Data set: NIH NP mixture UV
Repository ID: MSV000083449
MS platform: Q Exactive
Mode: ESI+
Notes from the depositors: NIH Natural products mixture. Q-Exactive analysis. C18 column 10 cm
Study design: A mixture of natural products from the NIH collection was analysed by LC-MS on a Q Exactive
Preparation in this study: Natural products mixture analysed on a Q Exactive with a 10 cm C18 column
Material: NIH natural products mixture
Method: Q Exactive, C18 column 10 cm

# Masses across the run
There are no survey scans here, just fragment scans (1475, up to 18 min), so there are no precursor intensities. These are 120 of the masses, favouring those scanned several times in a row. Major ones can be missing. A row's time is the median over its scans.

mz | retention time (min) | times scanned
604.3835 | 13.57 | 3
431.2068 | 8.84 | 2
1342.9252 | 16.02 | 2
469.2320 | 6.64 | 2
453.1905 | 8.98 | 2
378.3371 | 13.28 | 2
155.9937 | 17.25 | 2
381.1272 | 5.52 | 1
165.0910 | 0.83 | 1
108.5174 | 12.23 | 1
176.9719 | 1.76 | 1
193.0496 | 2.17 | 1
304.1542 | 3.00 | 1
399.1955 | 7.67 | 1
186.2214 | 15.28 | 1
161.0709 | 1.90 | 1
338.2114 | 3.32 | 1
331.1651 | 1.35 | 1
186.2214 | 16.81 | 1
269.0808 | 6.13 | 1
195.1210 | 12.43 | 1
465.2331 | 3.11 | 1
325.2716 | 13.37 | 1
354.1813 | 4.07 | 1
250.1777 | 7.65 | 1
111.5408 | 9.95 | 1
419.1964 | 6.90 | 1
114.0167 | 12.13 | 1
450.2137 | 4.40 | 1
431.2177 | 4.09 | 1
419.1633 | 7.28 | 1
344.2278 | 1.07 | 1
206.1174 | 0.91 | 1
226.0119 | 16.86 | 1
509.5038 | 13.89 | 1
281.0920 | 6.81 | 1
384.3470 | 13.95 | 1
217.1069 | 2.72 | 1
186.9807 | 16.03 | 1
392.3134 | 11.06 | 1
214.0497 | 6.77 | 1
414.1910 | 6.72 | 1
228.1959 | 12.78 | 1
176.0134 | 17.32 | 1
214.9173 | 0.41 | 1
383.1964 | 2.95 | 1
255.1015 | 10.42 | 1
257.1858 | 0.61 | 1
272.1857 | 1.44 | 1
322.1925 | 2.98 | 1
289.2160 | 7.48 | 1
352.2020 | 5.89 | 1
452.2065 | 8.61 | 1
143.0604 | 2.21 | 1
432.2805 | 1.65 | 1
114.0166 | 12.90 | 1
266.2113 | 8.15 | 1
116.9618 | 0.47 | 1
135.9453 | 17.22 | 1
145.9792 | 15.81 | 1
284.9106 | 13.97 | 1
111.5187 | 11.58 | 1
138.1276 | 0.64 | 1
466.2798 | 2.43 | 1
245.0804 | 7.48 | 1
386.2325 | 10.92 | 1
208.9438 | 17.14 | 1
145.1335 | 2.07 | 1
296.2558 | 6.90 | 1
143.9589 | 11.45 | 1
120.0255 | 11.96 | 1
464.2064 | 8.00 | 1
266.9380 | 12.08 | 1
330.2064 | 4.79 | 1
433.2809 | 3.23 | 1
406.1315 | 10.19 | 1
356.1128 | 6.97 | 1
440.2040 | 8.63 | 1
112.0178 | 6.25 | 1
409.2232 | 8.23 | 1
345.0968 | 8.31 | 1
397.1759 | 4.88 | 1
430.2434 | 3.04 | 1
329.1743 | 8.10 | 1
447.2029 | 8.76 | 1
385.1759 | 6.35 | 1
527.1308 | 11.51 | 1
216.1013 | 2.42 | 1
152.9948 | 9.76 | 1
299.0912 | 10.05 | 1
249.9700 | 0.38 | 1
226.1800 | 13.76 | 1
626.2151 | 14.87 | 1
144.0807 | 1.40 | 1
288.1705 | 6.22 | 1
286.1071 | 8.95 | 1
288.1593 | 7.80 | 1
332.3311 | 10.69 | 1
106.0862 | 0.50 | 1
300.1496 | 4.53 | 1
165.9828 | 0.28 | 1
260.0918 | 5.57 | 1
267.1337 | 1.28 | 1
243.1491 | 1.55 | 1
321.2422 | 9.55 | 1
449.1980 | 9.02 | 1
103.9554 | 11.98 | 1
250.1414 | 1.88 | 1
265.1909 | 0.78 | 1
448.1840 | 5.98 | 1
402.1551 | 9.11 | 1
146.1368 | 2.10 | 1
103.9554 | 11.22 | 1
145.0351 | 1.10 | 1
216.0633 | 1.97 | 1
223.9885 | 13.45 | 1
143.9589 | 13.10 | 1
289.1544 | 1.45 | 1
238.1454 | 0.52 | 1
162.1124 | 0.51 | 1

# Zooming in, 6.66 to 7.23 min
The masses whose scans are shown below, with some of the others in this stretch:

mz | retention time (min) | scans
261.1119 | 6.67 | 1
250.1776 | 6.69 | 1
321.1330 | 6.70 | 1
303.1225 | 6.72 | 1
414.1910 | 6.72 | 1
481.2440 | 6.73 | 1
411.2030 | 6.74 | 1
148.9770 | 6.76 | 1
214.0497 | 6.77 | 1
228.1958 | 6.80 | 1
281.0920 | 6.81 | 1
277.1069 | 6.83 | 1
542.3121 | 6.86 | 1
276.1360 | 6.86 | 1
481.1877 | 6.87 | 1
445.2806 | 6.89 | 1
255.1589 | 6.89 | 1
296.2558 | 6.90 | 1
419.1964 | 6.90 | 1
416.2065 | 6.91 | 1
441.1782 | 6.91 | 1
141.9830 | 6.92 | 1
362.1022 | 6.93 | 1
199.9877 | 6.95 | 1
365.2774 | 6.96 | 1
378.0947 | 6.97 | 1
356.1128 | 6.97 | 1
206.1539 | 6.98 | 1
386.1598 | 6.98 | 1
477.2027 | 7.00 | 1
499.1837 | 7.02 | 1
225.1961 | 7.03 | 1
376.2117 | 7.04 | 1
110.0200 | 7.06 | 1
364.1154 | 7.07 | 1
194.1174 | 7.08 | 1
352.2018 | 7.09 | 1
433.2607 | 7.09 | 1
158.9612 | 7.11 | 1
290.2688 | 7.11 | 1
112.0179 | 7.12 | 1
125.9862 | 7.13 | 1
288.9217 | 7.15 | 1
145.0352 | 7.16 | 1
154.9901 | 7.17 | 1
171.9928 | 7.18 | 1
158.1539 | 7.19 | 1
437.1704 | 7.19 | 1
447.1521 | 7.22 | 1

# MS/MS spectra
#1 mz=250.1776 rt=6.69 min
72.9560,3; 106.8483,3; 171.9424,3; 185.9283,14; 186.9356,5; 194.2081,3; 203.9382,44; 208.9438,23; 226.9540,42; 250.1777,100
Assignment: Reads as inorganic or metal-containing ion.

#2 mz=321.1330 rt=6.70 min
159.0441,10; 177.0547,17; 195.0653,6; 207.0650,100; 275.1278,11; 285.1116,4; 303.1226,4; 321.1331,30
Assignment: [M+H]+ of mycophenolic acid (C17H20O6); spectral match. O=C(O)CCC(C)=CCc1c(O)c2c(c(C)c1OC)COC2=O. Belongs to Organoheterocyclic compounds > Isocoumarans.
Peaks: 321.1331 = C17H21O6+ precursor; 303.1226 = C17H19O5+; 285.1116 = C17H17O4+; 275.1278 = C16H19O4+; 207.0650 = C11H11O4+; 195.0653 = C10H11O4+; 177.0547 = C10H9O3+; 159.0441 = C10H7O2+

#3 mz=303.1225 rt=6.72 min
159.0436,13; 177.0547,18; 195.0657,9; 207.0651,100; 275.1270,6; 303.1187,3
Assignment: Comes out with scan 2, and the two masses fit one molecule, C17H20O6, as [M+H]+ there and [M+H-H2O]+ here. [M+H-H2O]+ of C17H20O6, probably mycophenolic acid, COc1c(C)c2c(c(O)c1CC=C(C)CCC(=O)O)C(=O)OC2. Likely class: Isocoumarans.
Peaks: 275.1270 = C16H19O4+; 207.0651 = C11H11O4+; 195.0657 = C10H11O4+; 177.0547 = C10H9O3+; 159.0436 = C10H7O2+
Chance of each structure for C17H20O6 [M+H-H2O]+: mycophenolic acid, COc1c(C)c2c(c(O)c1CC=C(C)CCC(=O)O)C(=O)OC2 (0.86); COc1c(C)c2c(c(O)c1CC=C(C)CCC(=O)O)CC(=O)O2 (0.03); other (0.11)

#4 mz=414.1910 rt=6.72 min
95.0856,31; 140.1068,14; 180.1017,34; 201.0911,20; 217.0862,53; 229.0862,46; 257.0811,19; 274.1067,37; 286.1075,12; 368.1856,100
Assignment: Likely formula C23H27NO6 ([M+H]+, ion C23H28NO6+). Likely class: Coumarins and derivatives.
Peaks: 368.1856 = C22H26NO4+; 286.1075 = C16H16NO4+; 274.1067 = C15H16NO4+; 257.0811 = C15H13O4+; 229.0862 = C14H13O3+; 217.0862 = C13H13O3+; 201.0911 = C13H13O2+; 180.1017 = C10H14NO2+; 140.1068 = C8H14NO+; 95.0856 = C7H11+
Chance of each structure for C23H27NO6 [M+H]+: Cc1c(OCC(=O)NCC2CCC(C(=O)O)CC2)ccc2c3c(c(=O)oc12)CCC3 (0.08); O=C(COc1ccc2c3c(c(=O)oc2c1)CCCC3)NCC1CCC(C(=O)O)CC1 (0.04); other (0.88)

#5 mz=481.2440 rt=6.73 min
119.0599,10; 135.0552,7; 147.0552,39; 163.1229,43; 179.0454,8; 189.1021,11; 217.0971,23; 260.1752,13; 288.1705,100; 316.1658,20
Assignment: [M+H]+ of C26H32N4O5; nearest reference CC(C)C(NC(=O)N1c2ccccc2NC(=O)C1C(C)C)C(=O)NC(Cc1ccccc1)C(=O)O, or a close isomer. Compound class: Organic acids and derivatives / Carboxylic acids and derivatives.
Peaks: 316.1658 = C17H22N3O3+; 288.1705 = C16H22N3O2+; 260.1752 = C15H22N3O+; 217.0971 = C12H13N2O2+; 189.1021 = C11H13N2O+; 179.0454 = C8H7N2O3+; 163.1229 = C10H15N2+; 147.0552 = C8H7N2O+; 135.0552 = C7H7N2O+; 119.0599 = C7H7N2+

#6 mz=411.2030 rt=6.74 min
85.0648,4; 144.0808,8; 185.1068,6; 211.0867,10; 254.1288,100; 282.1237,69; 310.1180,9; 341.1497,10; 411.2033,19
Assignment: [M+H]+ of C22H26N4O4; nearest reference CC(C(=O)NCC1CCCO1)N1C(=O)N2CCc3c([nH]c4ccccc34)C2(C)C1=O, or a close isomer. Class: Organic acids and derivatives / Carboxylic acids and derivatives.
Peaks: 411.2033 = C22H27N4O4+ precursor; 310.1180 = C17H16N3O3+; 282.1237 = C16H16N3O2+; 254.1288 = C15H16N3O+; 211.0867 = C13H11N2O+; 185.1068 = C12H13N2+; 144.0808 = C10H10N+

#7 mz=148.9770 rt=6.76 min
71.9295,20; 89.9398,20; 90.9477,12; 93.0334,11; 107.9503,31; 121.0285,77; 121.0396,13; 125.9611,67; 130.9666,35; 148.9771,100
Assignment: Reads as iron adduct ion (FeC2H7NO3+).

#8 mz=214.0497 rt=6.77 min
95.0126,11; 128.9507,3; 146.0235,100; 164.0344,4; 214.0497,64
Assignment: Likely formula C12H7NO3 ([M+H]+, ion C12H8NO3+).
Peaks: 214.0497 = C12H8NO3+ precursor; 164.0344 = C8H6NO3+; 95.0126 = C5H3O2+
Chance of each structure: 1,3-benzoxazol-2-yl(furan-2-yl)methanone, O=C(c1ccco1)c1nc2ccccc2o1 as [M+H]+ (0.04); 2-(furan-2-carbonylamino)benzoic acid, O=C(Nc1ccccc1C(=O)O)c1ccco1 as [M+H-H2O]+ (0.03); 2-(furan-2-yl)-3,1-benzoxazin-4-one, O=c1oc(-c2ccco2)nc2ccccc12 as [M+H]+ (0.03); other (0.90)

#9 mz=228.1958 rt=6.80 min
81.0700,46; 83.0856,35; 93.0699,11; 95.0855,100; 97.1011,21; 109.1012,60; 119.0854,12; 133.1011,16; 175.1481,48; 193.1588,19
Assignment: Composition C13H26NO2+; not identified further. Likely class: Fatty Acyls.
Peaks: 193.1588 = C13H21O+; 175.1481 = C13H19+; 133.1011 = C10H13+; 119.0854 = C9H11+; 109.1012 = C8H13+; 97.1011 = C7H13+; 95.0855 = C7H11+; 93.0699 = C7H9+; 83.0856 = C6H11+; 81.0700 = C6H9+

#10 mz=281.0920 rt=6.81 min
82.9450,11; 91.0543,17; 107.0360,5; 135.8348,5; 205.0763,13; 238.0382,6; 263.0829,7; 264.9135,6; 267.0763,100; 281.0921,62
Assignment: Likely formula C16H12N2O3 ([M+H]+, ion C16H13N2O3+).
Peaks: 281.0921 = C16H13N2O3+ precursor; 267.0763 = C15H11N2O3+; 205.0763 = C14H9N2+; 91.0543 = C7H7+
Chance of each structure for C16H12N2O3 [M+H]+: methyl 6-acetylphenazine-1-carboxylate, COC(=O)c1cccc2nc3c(C(C)=O)cccc3nc12 (0.36); other (0.64)

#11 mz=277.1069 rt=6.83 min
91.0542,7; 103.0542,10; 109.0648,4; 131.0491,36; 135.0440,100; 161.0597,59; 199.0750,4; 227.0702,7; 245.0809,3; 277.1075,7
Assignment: [M+H]+, C15H16O5, COC1=CC(=O)OC(CCc2ccc3c(c2)OCO3)C1, 7,8-dihydromethysticin [level 2]. Class: Phenylpropanoids and polyketides > Kavalactones.
Peaks: 277.1075 = C15H17O5+ precursor; 245.0809 = C14H13O4+; 227.0702 = C14H11O3+; 199.0750 = C13H11O2+; 161.0597 = C10H9O2+; 135.0440 = C8H7O2+ methylenedioxybenzyl or methoxybenzoyl; 131.0491 = C9H7O+; 109.0648 = C7H9O+; 103.0542 = C8H7+

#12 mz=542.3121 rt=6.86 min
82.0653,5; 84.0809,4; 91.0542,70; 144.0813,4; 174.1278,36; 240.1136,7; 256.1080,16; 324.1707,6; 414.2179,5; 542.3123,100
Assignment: [M+H]+ of C32H39N5O3; probably CC(C)CC(C(=O)NC1CCN(Cc2ccccc2)CC1)N1C(=O)N2CCc3c([nH]c4ccccc34)C2(C)C1=O or a near isomer. Likely class: Carboxylic acids and derivatives.
Peaks: 542.3123 = C32H40N5O3+ precursor; 414.2179 = C26H28N3O2+; 324.1707 = C19H22N3O2+; 256.1080 = C14H14N3O2+; 240.1136 = C14H14N3O+; 174.1278 = C12H16N+; 144.0813 = C10H10N+; 91.0542 = C7H7+; 84.0809 = C5H10N+; 82.0653 = C5H8N+

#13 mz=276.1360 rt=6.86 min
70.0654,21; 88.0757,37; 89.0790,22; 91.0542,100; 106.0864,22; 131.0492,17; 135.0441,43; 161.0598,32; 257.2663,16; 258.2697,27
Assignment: Tentative formulas, best first: C12H23NO4P+, score 0.59; C13H23ClNO3+, score 0.10. If C12H23NO4P+: fragment formulas: 131.0492 C9H7O+, 91.0542 C7H7+, 88.0757 C4H10NO+, 70.0654 C4H8N+. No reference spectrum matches.

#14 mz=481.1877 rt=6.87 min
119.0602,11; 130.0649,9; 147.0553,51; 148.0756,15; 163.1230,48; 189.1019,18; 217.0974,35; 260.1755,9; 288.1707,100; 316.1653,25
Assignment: No confident formula. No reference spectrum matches.

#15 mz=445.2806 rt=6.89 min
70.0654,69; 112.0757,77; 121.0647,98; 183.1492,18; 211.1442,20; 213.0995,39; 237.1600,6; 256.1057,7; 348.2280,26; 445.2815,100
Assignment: C24H36N4O4, [M+H]+: COc1ccccc1CNC(=O)C(NC(=O)C1CCN(C(=O)C2CCCN2)CC1)C(C)C or an isomer (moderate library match). (Carboxylic acids and derivatives).
Peaks: 445.2815 = C24H37N4O4+ precursor; 348.2280 = C19H30N3O3+; 237.1600 = C13H21N2O2+; 211.1442 = C11H19N2O2+; 183.1492 = C10H19N2O+; 121.0647 = C8H9O+; 112.0757 = C6H10NO+

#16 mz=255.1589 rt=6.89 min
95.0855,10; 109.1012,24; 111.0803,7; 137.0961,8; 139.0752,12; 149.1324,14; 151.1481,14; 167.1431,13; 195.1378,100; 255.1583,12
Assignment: Composition C14H23O4+; not identified further.
Peaks: 255.1583 = C14H23O4+ precursor; 195.1378 = C12H19O2+; 167.1431 = C11H19O+; 151.1481 = C11H19+; 149.1324 = C11H17+; 139.0752 = C8H11O2+; 137.0961 = C9H13O+; 111.0803 = C7H11O+; 109.1012 = C8H13+; 95.0855 = C7H11+

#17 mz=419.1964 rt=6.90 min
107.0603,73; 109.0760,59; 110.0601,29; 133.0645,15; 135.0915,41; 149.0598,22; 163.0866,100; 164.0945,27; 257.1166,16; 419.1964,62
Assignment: Likely formula C25H26N2O4 ([M+H]+, ion C25H27N2O4+).
Peaks: 419.1964 = C25H27N2O4+ precursor; 257.1166 = C16H17O3+; 164.0945 = C9H12N2O+•; 163.0866 = C9H11N2O+; 149.0598 = C9H9O2+; 135.0915 = C8H11N2+; 133.0645 = C9H9O+; 110.0601 = C6H8NO+; 109.0760 = C6H9N2+; 107.0603 = C6H7N2+

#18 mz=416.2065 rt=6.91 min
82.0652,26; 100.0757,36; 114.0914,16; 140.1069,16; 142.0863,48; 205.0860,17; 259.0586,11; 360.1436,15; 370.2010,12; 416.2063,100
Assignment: [M+H]+ of C23H29NO6; probably Cc1c(C)c2c(OCC(=O)N3CCC(O)CC3)cc3c(c2oc1=O)CCC(C)(C)O3 or a near isomer. Likely class: Coumarins and derivatives.
Peaks: 416.2063 = C23H30NO6+ precursor; 370.2010 = C22H28NO4+; 360.1436 = C19H22NO6+; 205.0860 = C12H13O3+; 142.0863 = C7H12NO2+; 140.1069 = C8H14NO+; 114.0914 = C6H12NO+; 100.0757 = C5H10NO+; 82.0652 = C5H8N+
Chance of each structure for C23H29NO6 [M+H]+: Cc1c(C)c2c(OCC(=O)N3CCC(O)CC3)cc3c(c2oc1=O)CCC(C)(C)O3 (0.32); other (0.68)

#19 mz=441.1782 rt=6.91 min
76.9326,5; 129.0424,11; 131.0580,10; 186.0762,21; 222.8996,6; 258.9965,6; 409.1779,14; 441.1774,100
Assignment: Comes out with scan 17, and together they fit one molecule, C25H26N2O4, as [M+H]+ there and [M+Na]+ here. So this ion is probably C25H26N2NaO4+.
Peaks: 441.1774 = C25H26N2NaO4+ precursor; 186.0762 = C8H12NO4+; 131.0580 = C6H8N2Na+; 129.0424 = C6H6N2Na+

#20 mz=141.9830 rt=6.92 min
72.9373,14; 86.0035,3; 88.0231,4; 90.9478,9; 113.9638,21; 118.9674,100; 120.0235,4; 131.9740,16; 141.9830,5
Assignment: Reads as inorganic or metal-containing ion.

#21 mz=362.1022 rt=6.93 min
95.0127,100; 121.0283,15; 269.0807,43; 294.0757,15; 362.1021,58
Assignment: Tentatively COc1ccc(-c2c(NC(=O)c3ccco3)oc3ccccc3c2=O)cc1 or a related isomer (C21H15NO5, [M+H]+). Likely class: Isoflavonoids.
Peaks: 362.1021 = C21H16NO5+ precursor; 294.0757 = C17H12NO4+; 269.0807 = C16H13O4+; 121.0283 = C7H5O2+; 95.0127 = C5H3O2+

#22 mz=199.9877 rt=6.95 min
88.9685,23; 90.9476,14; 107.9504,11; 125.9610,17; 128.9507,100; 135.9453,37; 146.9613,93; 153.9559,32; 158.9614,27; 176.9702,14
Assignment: Reads as inorganic or metal-containing ion.

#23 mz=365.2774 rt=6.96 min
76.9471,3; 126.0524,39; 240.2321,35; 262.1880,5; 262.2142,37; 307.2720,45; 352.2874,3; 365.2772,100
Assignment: Lauramidopropyl betaine, CCCCCCCCCCCC(=O)NCCC[N+](C)(C)CC(=O)[O-] or a close isomer (C19H38N2O3, [M+Na]+). Likely class: Carboxylic acids and derivatives.
Peaks: 365.2772 = C19H38N2NaO3+ precursor; 307.2720 = C17H36N2NaO+; 262.2142 = C15H29NNaO+; 240.2321 = C15H30NO+; 126.0524 = C4H9NNaO2+

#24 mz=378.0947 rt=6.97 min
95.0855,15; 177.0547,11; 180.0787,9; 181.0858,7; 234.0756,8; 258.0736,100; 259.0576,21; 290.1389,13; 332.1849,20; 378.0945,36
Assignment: Likely formula C19H17NO6 ([M+Na]+, ion C19H17NNaO6+). Likely class: Cinnamic acids and derivatives.
Peaks: 378.0945 = C19H17NNaO6+ precursor; 259.0576 = C12H12NaO5+; 258.0736 = C12H13NNaO4+; 234.0756 = C12H12NO4+; 181.0858 = C10H13O3+; 180.0787 = C11H11NNa+; 177.0547 = C10H9O3+; 95.0855 = C7H11+
Chance of each structure for C19H17NO6 [M+Na]+: COc1cc(C=CC(=O)NC(=O)c2ccccc2O)ccc1OC(C)=O (0.45); COc1cc(C=CC(=O)Nc2ccccc2C(=O)O)ccc1OC(C)=O (in silico) (0.03); other (0.52)

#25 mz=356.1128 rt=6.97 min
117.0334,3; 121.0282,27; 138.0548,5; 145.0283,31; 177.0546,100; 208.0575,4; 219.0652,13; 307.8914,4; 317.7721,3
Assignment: Elutes with scan 24, and together they fit one molecule, C19H17NO6, as [M+Na]+ there and [M+H]+ here. So this ion is probably C19H18NO6+.
Peaks: 219.0652 = C12H11O4+; 177.0546 = C10H9O3+; 145.0283 = C9H5O2+; 138.0548 = C7H8NO2+; 121.0282 = C7H5O2+

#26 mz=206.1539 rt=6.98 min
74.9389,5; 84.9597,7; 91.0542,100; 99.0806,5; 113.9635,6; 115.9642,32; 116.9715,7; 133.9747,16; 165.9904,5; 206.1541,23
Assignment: Tentative composition C13H20NO+.
Peaks: 206.1541 = C13H20NO+ precursor; 99.0806 = C6H11O+; 91.0542 = C7H7+

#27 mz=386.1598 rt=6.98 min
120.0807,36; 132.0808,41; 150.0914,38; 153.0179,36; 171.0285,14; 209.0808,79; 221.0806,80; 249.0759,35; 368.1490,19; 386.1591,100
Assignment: Level 3: C21H23NO6 | [M+H]+ | c1(OCC(=O)Nc2ccc(CCO)cc2)cc(O)c2c(c1)OC(C)(C)CC2=O or isomer. Belongs to Organoheterocyclic compounds > Benzopyrans.
Peaks: 386.1591 = C21H24NO6+ precursor; 368.1490 = C21H22NO5+; 249.0759 = C13H13O5+; 221.0806 = C12H13O4+; 209.0808 = C11H13O4+; 153.0179 = C7H5O4+; 150.0914 = C9H12NO+; 132.0808 = C9H10N+; 120.0807 = C8H10N+

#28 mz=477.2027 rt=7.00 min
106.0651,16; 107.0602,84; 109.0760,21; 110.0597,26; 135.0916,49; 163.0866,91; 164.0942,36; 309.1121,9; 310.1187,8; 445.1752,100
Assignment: Tentative formulas, best first: C27H29N2O6+, score 0.13. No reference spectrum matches.

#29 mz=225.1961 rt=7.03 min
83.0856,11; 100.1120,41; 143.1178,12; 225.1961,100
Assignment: C13H24N2O, seen as [M+H]+; assigned to Dicyclohexylurea, O=C(NC1CCCCC1)NC1CCCCC1. Likely class: Organic carbonic acids and derivatives.
Peaks: 225.1961 = C13H25N2O+ precursor; 143.1178 = C7H15N2O+; 100.1120 = C6H14N+; 83.0856 = C6H11+
Chance of each structure for C13H24N2O [M+H]+: Dicyclohexylurea, O=C(NC1CCCCC1)NC1CCCCC1 (0.98); other (0.02)

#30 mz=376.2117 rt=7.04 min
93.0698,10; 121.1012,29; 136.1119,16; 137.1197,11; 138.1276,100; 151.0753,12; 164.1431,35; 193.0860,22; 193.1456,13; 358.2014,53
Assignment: Likely formula C21H29NO5 ([M+H]+, ion C21H30NO5+).
Peaks: 358.2014 = C21H28NO4+; 193.1456 = C12H19NO+•; 193.0860 = C11H13O3+; 164.1431 = C11H18N+; 151.0753 = C9H11O2+; 138.1276 = C9H16N+; 136.1119 = C9H14N+; 121.1012 = C9H13+; 93.0698 = C7H9+
Chance of each structure for C21H29NO5 [M+H]+: COc1cc(C(C)=O)ccc1OC(C)C(=O)N1CCC2(O)CCCCC2C1 (in silico) (0.13); other (0.87)

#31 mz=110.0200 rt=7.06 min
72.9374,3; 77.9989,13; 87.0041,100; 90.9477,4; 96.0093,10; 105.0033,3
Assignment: Reads as inorganic or metal-containing ion.

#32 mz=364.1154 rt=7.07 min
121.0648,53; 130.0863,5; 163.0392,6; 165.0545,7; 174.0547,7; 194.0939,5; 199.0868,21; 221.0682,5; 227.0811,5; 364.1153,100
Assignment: No confident formula. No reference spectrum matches.

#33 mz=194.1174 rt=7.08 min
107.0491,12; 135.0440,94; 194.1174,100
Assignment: Composition C11H16NO2+; not identified further.
Peaks: 194.1174 = C11H16NO2+ precursor; 135.0440 = C8H7O2+; 107.0491 = C7H7O+

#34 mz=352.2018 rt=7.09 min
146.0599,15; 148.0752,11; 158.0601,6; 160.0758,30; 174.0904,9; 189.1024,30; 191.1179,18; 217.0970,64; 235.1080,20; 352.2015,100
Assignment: Level 3: C21H25N3O2 | [M+H]+ | CC(C)c1ccc(NC(=O)N2CC3CC(C2)c2cccc(=O)n2C3)cc1 or isomer. Belongs to Alkaloids and derivatives / Lupin alkaloids.
Peaks: 352.2015 = C21H26N3O2+ precursor; 217.0970 = C12H13N2O2+; 191.1179 = C11H15N2O+; 189.1024 = C11H13N2O+; 174.0904 = C11H12NO+; 160.0758 = C10H10NO+; 158.0601 = C10H8NO+; 148.0752 = C9H10NO+; 146.0599 = C9H8NO+

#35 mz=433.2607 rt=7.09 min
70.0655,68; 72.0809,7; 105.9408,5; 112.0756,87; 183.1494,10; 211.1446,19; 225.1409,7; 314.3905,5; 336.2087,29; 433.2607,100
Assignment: [M+H]+ of C23H33FN4O3, probably CC(C)C(NC(=O)C1CCN(C(=O)C2CCCN2)CC1)C(=O)NCc1ccc(F)cc1. Likely class: Carboxylic acids and derivatives.
Peaks: 433.2607 = C23H34FN4O3+ precursor; 336.2087 = C18H27FN3O2+; 183.1494 = C10H19N2O+; 112.0756 = C6H10NO+; 72.0809 = C4H10N+ valine immonium; 70.0655 = C4H8N+ pyrrolinium (proline/pyrrolidine immonium)
Chance of each structure for C23H33FN4O3 [M+H]+: CC(C)C(NC(=O)C1CCN(C(=O)C2CCCN2)CC1)C(=O)NCc1ccc(F)cc1 (0.70); other (0.30)

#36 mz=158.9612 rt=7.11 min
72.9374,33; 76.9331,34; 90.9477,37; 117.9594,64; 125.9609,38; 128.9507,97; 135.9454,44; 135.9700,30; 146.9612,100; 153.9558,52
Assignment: Reads as inorganic or metal-containing ion.

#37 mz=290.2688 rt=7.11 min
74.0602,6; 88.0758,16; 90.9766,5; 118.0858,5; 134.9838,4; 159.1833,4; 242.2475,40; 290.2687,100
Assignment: Tentative composition C16H36NO3+.
Peaks: 290.2687 = C16H36NO3+ precursor; 242.2475 = C15H32NO+; 118.0858 = C5H12NO2+; 88.0758 = C4H10NO+; 74.0602 = C3H8NO+
Chance of each structure for C16H36NO3 [M]+: dodecyl-hydroxy-bis(2-hydroxyethyl)azanium, CCCCCCCCCCCC[N+](O)(CCO)CCO (0.43); other (0.57)

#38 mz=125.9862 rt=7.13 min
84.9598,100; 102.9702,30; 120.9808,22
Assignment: Reads as calcium adduct ion (CaC3H4NO2+).

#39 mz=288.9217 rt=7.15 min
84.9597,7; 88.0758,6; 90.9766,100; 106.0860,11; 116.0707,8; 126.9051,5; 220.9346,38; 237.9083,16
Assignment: Reads as inorganic or metal-containing ion.

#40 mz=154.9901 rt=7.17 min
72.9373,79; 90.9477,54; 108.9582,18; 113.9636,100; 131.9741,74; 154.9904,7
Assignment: Reads as inorganic or metal-containing ion.

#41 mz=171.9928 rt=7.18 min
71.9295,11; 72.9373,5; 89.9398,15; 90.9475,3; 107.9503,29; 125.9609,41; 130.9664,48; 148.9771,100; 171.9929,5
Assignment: Reads as inorganic or metal-containing ion.

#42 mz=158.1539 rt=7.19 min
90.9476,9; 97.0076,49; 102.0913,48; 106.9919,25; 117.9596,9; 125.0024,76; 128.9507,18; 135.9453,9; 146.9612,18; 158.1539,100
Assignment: Tentative composition C9H20NO+. Much of the strong signal is not assigned to this ion.

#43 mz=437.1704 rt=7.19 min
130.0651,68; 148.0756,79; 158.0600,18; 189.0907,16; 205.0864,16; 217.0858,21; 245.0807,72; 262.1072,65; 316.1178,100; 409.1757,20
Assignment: Tentative composition C24H25N2O6+.
Peaks: 409.1757 = C23H25N2O5+; 316.1178 = C17H18NO5+; 262.1072 = C14H16NO4+; 245.0807 = C14H13O4+; 217.0858 = C13H13O3+; 205.0864 = C12H13O3+; 189.0907 = C12H13O2+; 158.0600 = C10H8NO+; 148.0756 = C9H10NO+; 130.0651 = C9H8N+

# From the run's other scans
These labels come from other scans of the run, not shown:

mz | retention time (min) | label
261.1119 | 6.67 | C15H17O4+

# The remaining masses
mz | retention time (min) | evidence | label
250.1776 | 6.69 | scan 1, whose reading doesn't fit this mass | no label
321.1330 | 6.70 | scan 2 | putatively mycophenolic acid, C17H20O6 [M+H]+
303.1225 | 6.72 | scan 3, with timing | probably [M+H-H2O]+ of the molecule that gives 321.1330 (putatively mycophenolic acid)
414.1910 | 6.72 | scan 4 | probably C23H27NO6 [M+H]+
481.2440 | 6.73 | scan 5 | tentatively CC(C)C(NC(=O)N1c2ccccc2NC(=O)C1C(C)C)C(=O)NC(Cc1ccccc1)C(=O)O or an isomer, C26H32N4O5 [M+H]+
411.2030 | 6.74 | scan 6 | tentatively CC(C(=O)NCC1CCCO1)N1C(=O)N2CCc3c([nH]c4ccccc34)C2(C)C1=O or an isomer, C22H26N4O4 [M+H]+
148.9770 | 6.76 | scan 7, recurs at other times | probably an iron adduct ion (perhaps background, or a peak's tail)
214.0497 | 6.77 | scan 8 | probably C12H7NO3 [M+H]+
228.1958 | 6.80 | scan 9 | C13H26NO2+
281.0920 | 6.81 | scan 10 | probably C16H12N2O3 [M+H]+
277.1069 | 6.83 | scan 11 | putatively 7,8-dihydromethysticin, C15H16O5 [M+H]+
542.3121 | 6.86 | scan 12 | likely CC(C)CC(C(=O)NC1CCN(Cc2ccccc2)CC1)N1C(=O)N2CCc3c([nH]c4ccccc34)C2(C)C1=O or an isomer, C32H39N5O3 [M+H]+
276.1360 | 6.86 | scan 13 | no label
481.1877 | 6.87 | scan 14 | no label
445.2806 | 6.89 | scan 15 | tentatively COc1ccccc1CNC(=O)C(NC(=O)C1CCN(C(=O)C2CCCN2)CC1)C(C)C or an isomer, C24H36N4O4 [M+H]+
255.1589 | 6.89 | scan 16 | C14H23O4+
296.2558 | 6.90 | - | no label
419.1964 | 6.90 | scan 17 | probably C25H26N2O4 [M+H]+
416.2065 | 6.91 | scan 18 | likely Cc1c(C)c2c(OCC(=O)N3CCC(O)CC3)cc3c(c2oc1=O)CCC(C)(C)O3 or an isomer, C23H29NO6 [M+H]+
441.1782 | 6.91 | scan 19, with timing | probably [M+Na]+ of the molecule that gives 419.1964 (C25H26N2O4)
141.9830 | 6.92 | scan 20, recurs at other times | probably an inorganic or metal-containing ion (perhaps background, or a peak's tail)
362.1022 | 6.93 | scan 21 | tentatively COc1ccc(-c2c(NC(=O)c3ccco3)oc3ccccc3c2=O)cc1 or an isomer, C21H15NO5 [M+H]+
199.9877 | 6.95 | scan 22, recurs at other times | probably an inorganic or metal-containing ion (perhaps background, or a peak's tail)
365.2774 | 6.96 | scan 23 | Lauramidopropyl betaine or an isomer, C19H38N2O3 [M+Na]+, usually a lab contaminant
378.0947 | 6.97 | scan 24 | probably C19H17NO6 [M+Na]+
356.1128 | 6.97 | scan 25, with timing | probably [M+H]+ of the molecule that gives 378.0947 (C19H17NO6)
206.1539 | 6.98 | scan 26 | tentatively C13H20NO+
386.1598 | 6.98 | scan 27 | tentatively CC1(C)CC(=O)c2c(O)cc(OCC(=O)Nc3ccc(CCO)cc3)cc2O1 or an isomer, C21H23NO6 [M+H]+
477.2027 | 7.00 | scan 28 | no label
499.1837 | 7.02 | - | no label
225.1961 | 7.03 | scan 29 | Dicyclohexylurea, C13H24N2O [M+H]+, usually a lab contaminant
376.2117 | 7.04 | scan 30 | probably C21H29NO5 [M+H]+
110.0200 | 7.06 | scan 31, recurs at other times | probably an inorganic or metal-containing ion (perhaps background, or a peak's tail)
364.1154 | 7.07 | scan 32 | no label
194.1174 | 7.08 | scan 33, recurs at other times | C11H16NO2+ (perhaps background, or a peak's tail)
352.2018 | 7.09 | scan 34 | tentatively CC(C)c1ccc(NC(=O)N2CC3CC(C2)c2cccc(=O)n2C3)cc1 or an isomer, C21H25N3O2 [M+H]+
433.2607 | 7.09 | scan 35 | likely CC(C)C(NC(=O)C1CCN(C(=O)C2CCCN2)CC1)C(=O)NCc1ccc(F)cc1, C23H33FN4O3 [M+H]+
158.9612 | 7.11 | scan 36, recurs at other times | probably an inorganic or metal-containing ion (perhaps background, or a peak's tail)
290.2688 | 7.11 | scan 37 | tentatively C16H36NO3+
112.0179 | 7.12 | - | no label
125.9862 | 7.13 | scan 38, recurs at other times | probably a calcium adduct ion (perhaps background, or a peak's tail)
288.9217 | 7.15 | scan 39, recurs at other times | probably an inorganic or metal-containing ion (perhaps background, or a peak's tail)
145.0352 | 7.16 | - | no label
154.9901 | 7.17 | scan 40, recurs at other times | probably an inorganic or metal-containing ion (perhaps background, or a peak's tail)
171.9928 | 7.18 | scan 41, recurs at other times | probably an inorganic or metal-containing ion (perhaps background, or a peak's tail)
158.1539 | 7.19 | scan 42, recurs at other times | tentatively C9H20NO+ (the spectrum may be mixed) (perhaps background, or a peak's tail)
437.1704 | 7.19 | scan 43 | tentatively C24H25N2O6+
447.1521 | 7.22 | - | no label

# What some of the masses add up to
- At 6.70 min, 2 masses probably come from one molecule, putatively mycophenolic acid (C17H20O6): 321.1330 [M+H]+ and 303.1225 [M+H-H2O]+.
- At 6.90 min, 2 masses probably come from one molecule, C25H26N2O4: 419.1964 [M+H]+ and 441.1782 [M+Na]+.
- At 6.97 min, 2 masses probably come from one molecule, C19H17NO6: 378.0947 [M+Na]+ and 356.1128 [M+H]+.